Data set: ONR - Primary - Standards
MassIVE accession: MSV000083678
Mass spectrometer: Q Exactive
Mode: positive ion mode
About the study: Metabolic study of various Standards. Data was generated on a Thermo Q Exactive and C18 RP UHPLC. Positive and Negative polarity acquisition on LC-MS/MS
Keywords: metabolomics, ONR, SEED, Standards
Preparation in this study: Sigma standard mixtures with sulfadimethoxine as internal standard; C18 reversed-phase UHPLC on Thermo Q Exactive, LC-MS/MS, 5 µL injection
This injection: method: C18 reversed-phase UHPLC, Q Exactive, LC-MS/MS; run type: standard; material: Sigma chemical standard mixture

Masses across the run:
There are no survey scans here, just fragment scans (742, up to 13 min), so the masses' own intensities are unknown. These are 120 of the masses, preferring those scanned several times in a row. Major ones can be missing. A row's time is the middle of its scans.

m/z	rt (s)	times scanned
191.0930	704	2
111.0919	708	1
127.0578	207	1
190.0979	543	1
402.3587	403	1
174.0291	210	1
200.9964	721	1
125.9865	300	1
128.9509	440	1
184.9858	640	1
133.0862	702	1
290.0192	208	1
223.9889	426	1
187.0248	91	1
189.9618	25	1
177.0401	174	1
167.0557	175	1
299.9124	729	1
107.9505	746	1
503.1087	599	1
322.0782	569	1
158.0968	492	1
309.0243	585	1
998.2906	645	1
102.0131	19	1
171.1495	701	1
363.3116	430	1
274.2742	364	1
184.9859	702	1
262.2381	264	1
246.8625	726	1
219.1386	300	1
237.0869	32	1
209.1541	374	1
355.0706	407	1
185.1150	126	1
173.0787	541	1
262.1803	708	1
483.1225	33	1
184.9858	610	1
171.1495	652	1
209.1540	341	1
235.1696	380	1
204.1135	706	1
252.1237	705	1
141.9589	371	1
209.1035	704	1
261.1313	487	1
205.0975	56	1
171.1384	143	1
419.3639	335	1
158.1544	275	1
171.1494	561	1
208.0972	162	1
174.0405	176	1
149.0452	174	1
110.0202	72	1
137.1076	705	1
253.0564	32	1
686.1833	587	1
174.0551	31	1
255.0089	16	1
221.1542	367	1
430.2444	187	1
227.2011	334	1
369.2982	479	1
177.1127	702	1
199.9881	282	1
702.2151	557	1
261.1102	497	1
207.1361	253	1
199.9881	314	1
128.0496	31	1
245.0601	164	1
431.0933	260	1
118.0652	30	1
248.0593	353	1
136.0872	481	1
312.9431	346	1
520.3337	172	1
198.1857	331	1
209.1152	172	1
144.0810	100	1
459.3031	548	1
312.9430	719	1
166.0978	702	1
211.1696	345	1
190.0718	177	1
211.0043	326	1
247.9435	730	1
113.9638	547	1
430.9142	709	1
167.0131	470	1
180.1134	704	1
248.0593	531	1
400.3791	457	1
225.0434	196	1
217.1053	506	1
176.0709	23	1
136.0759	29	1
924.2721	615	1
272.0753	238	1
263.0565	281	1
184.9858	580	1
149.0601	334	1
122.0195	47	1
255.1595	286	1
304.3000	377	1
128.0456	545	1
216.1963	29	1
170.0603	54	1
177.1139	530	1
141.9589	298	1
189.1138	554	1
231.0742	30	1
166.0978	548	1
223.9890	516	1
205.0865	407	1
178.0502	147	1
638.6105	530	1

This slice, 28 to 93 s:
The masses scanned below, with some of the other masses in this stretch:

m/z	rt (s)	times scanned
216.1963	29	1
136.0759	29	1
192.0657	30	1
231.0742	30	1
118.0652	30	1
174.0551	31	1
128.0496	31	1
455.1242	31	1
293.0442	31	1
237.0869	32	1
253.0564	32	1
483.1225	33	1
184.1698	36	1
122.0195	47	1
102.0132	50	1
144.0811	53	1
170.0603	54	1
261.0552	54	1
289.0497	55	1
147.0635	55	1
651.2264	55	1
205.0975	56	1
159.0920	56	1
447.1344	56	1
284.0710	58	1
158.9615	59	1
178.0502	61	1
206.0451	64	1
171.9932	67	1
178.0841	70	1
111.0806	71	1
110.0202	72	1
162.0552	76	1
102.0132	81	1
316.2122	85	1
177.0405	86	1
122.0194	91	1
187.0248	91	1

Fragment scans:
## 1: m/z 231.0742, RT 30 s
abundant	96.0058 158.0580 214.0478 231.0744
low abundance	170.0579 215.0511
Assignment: Likely Kynurenine, Nc1ccccc1C(=O)CC(N)C(=O)O (C10H12N2O3, [M+Na]+). Likely class: Organooxygen compounds.
Assigned peaks:
- m/z 96.0058 C2H3NNaO2+ loss of C8H9NO
- m/z 158.0580 C8H9NNaO+ loss of C2H3NO2
- m/z 214.0478 C10H9NNaO3+ loss of NH3
- m/z 231.0744 precursor
Possible structures for C10H12N2O3 [M+Na]+ (probability):
- Kynurenine, Nc1ccccc1C(=O)CC(N)C(=O)O: 0.87
- not listed: 0.13

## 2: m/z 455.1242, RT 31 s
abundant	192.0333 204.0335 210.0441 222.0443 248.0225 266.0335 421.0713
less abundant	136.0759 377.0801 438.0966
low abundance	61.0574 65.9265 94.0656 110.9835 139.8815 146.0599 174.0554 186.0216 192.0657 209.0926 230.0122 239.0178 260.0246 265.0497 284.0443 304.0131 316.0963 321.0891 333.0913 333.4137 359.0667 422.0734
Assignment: Precursor loses NH3 to 438.0966.

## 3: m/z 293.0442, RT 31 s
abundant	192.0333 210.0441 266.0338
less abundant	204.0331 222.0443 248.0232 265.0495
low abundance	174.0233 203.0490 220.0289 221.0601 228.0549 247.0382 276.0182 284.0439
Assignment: Reads as calcium adduct ion (CaC11H13N2O5+).

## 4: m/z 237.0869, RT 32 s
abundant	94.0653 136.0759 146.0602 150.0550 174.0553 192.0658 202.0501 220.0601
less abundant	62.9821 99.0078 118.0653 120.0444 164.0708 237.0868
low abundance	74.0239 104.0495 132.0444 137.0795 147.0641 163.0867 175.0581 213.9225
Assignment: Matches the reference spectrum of Formylkynurenine. Formula C11H12N2O4, ion [M+H]+, structure NC(CC(=O)c1ccccc1NC=O)C(=O)O.
Assigned peaks:
- m/z 74.0239 C2H4NO2+ loss of C9H9NO2
- m/z 94.0653 C6H8N+ loss of C5H5NO4
- m/z 99.0078 C4H3O3+ loss of C7H10N2O
- m/z 104.0495 C7H6N+ loss of C4H7NO4
- m/z 118.0653 C8H8N+ loss of C3H5NO4
- m/z 120.0444 C7H6NO+ (*c1ccccc1NC=O)
- m/z 132.0444 C8H6NO+ loss of C3H7NO3
- m/z 136.0759 C8H10NO+ loss of C3H3NO3
- m/z 146.0602 C9H8NO+ loss of C2H5NO3
- m/z 150.0550 C8H8NO2+ (*C(=O)c1ccccc1NC=O)
- m/z 163.0867 C9H11N2O+ loss of C2H2O3
- m/z 164.0708 C9H10NO2+ (*CC(=O)c1ccccc1NC=O)
- m/z 174.0553 C10H8NO2+ loss of CH5NO2
- m/z 192.0658 C10H10NO3+ loss of CH3NO
- m/z 202.0501 C11H8NO3+ loss of H2O + NH3
- m/z 220.0601 C11H10NO4+ loss of NH3
- m/z 237.0868 precursor

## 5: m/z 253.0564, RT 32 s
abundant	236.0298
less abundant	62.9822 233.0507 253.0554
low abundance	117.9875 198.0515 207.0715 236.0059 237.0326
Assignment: Appears at about the same time as scan 1, and the two masses fit one molecule, C10H12N2O3, as [M+Na]+ there and [M+2Na-H]+ here. Going by this scan only: Precursor loses NH3 to 236.0298. Formula candidates: C12H14ClN2S+ 0.68; C9H9N4O5+ 0.32. If right, neutral C12H13ClN2S, [M+H]+.

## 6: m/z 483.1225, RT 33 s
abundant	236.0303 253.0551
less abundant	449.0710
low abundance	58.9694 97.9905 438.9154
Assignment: Formula candidates: C16H27N4O9S2+ 0.11.

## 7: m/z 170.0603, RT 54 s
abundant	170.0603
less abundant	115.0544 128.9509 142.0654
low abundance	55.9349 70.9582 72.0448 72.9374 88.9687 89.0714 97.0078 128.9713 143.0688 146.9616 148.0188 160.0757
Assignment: Tentatively Indoleacrylic acid, O=C(O)C=Cc1c[nH]c2ccccc12 or a related isomer (C11H9NO2, [M+H-H2O]+).
Assigned peaks:
- m/z 115.0544 C9H7+ loss of C2HNO
- m/z 142.0654 C10H8N+ loss of CO
- m/z 170.0603 precursor
Possible structures for C11H9NO2 [M+H-H2O]+ (probability):
- Indoleacrylic acid, O=C(O)C=Cc1c[nH]c2ccccc12: 0.42
- 3-amino-2-naphthoic acid, Nc1cc2ccccc2cc1C(=O)O: 0.11
- not listed: 0.47

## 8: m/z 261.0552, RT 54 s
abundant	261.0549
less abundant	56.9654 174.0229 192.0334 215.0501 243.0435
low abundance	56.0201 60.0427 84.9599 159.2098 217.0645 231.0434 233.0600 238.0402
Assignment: Reads as calcium adduct ion (CaC11H13N2O3+).

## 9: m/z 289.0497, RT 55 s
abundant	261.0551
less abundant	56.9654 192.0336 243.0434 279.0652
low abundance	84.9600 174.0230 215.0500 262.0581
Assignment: Precursor loses CO to 261.0551, CH2O2 to 243.0434.

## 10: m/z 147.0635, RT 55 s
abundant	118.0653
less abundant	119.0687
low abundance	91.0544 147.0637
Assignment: Not annotated.

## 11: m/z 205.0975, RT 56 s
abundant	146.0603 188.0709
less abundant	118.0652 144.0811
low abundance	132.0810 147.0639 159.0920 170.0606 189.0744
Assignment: Neutral formula C11H12N2O2 ([M+H]+); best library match Tryptophan, SMILES NC(Cc1c[nH]c2ccccc12)C(=O)O. Could also be O=C(O)CNCc1c[nH]c2ccccc12. Compound class: Organoheterocyclic compounds > Indoles and derivatives.
Assigned peaks:
- m/z 118.0652 C8H8N+ loss of C3H5NO2
- m/z 132.0810 C9H10N+ loss of C2H3NO2
- m/z 144.0811 C10H10N+ loss of CH3NO2
- m/z 146.0603 C9H8NO+ loss of C2H5NO
- m/z 159.0920 C10H11N2+ loss of CH2O2
- m/z 170.0606 C11H8NO+ loss of H2O + NH3
- m/z 188.0709 C11H10NO2+ loss of NH3

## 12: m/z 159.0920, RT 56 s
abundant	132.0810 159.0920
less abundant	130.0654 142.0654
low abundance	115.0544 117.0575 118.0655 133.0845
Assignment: Ion C10H11N2+, likely [M+H]+ of C10H10N2; structure open.
Assigned peaks:
- m/z 115.0544 C9H7+ loss of CH4N2
- m/z 118.0655 C8H8N+ loss of C2H3N
- m/z 130.0654 C9H8N+ loss of CH3N
- m/z 132.0810 C9H10N+ loss of HCN
- m/z 142.0654 C10H8N+ loss of NH3
- m/z 159.0920 precursor
Possible structures for C10H10N2 [M+H]+ (probability):
- 1,2,3,4-tetrahydropyrrolo[2,3-b]indole, c1ccc2c3c([nH]c2c1)NCC3: 0.10
- not listed: 0.90

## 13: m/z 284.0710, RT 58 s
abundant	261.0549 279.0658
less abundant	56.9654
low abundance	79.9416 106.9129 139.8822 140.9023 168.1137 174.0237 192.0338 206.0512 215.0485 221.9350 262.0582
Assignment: Reads as metal adduct ion.

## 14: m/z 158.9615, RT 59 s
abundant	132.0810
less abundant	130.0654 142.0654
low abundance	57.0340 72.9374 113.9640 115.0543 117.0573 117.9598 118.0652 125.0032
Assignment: Unknown.

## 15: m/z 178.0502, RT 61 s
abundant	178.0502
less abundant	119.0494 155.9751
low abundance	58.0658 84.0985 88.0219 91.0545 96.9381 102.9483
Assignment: Composition C9H8NO3+; not identified further. May be an in-source fragment.

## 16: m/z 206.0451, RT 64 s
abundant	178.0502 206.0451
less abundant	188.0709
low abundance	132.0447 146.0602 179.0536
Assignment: Likely xanthurenic acid, O=C(O)c1cc(O)c2cccc(O)c2n1 (C10H7NO4, [M+H]+).
Assigned peaks:
- m/z 178.0502 C9H8NO3+ loss of CO
- m/z 206.0451 precursor
Possible structures for C10H7NO4 [M+H]+ (probability):
- xanthurenic acid, O=C(O)c1cc(O)c2cccc(O)c2n1: 0.75
- not listed: 0.25

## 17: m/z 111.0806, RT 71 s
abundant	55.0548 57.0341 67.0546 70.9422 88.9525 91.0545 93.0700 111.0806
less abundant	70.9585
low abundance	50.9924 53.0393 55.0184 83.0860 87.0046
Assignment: Ion formula probably C7H11O+.
Assigned peaks:
- m/z 53.0393 C4H5+ loss of C3H6O
- m/z 55.0184 C3H3O+ loss of C4H8
- m/z 55.0548 C4H7+ loss of C3H4O
- m/z 57.0341 C3H5O+ loss of C4H6
- m/z 67.0546 C5H7+ loss of C2H4O
- m/z 83.0860 C6H11+ loss of CO
- m/z 93.0700 C7H9+ loss of H2O
- m/z 111.0806 precursor

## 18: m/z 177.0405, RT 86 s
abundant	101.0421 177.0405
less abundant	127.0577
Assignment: Formula candidates: C7H13OS2+ 0.86. If C7H13OS2+: peaks explained: 127.0577 C7H11S+, 101.0421 C5H9S+.

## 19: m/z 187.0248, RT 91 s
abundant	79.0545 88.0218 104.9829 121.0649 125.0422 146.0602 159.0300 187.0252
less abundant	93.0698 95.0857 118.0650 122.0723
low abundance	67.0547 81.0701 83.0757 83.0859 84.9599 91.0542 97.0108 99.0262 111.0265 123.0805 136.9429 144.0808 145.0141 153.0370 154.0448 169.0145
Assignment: Ion formula probably C8H11OS2+.
Assigned peaks:
- m/z 67.0547 C5H7+ loss of C3H4OS2
- m/z 79.0545 C6H7+ loss of C2H4OS2
- m/z 81.0701 C6H9+ loss of C2H2OS2
- m/z 83.0859 C6H11+ loss of C2OS2
- m/z 91.0542 C7H7+ loss of CH4OS2
- m/z 93.0698 C7H9+ loss of CH2OS2
- m/z 95.0857 C7H11+ loss of COS2
- m/z 97.0108 C5H5S+ loss of C3H6OS
- m/z 99.0262 C5H7S+ loss of C3H4OS
- m/z 104.9829 C3H5S2+ loss of C5H6O
- m/z 111.0265 C6H7S+ loss of C2H4OS
- m/z 121.0649 C8H9O+ loss of H2S2
- m/z 122.0723 C8H10O+•
- m/z 123.0805 C8H11O+ loss of S2
- m/z 125.0422 C7H9S+ loss of CH2OS
- m/z 145.0141 C6H9S2+ loss of C2H2O
- m/z 153.0370 C8H9OS+ loss of H2S
- m/z 154.0448 C8H10OS+•
- m/z 159.0300 C7H11S2+ loss of CO
- m/z 169.0145 C8H9S2+ loss of H2O
- m/z 187.0252 precursor

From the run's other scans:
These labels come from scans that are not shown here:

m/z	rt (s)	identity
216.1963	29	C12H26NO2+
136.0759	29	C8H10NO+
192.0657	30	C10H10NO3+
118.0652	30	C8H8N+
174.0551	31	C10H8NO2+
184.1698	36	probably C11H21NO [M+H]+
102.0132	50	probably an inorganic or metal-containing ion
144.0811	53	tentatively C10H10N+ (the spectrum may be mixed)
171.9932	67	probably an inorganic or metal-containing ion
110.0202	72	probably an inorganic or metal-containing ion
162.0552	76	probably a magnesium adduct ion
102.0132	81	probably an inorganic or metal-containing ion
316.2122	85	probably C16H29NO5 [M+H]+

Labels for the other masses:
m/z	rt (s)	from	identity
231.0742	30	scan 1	likely Kynurenine, C10H12N2O3 [M+Na]+
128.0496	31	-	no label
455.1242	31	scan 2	no label
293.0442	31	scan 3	probably a calcium adduct ion
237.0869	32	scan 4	putatively Formylkynurenine, C11H12N2O4 [M+H]+
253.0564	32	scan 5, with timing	probably [M+2Na-H]+ of the molecule that gives 231.0742 (likely Kynurenine)
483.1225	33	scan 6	no label
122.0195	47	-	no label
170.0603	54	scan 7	tentatively Indoleacrylic acid or an isomer, C11H9NO2 [M+H-H2O]+
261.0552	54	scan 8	probably a calcium adduct ion
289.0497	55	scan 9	no label
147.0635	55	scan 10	no label
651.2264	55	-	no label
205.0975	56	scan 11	putatively Tryptophan or an isomer, C11H12N2O2 [M+H]+
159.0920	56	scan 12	probably C10H10N2 [M+H]+
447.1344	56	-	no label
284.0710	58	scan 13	probably a metal adduct ion
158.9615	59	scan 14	no label
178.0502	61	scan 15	probably C9H8NO3+
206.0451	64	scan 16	likely xanthurenic acid, C10H7NO4 [M+H]+
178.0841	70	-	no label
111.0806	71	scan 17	tentatively C7H11O+
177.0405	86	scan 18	no label
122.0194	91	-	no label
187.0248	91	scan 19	tentatively C8H11OS2+

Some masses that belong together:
- At 30 s, 2 masses probably come from one molecule, likely Kynurenine (C10H12N2O3): 231.0742 [M+Na]+ and 253.0564 [M+2Na-H]+.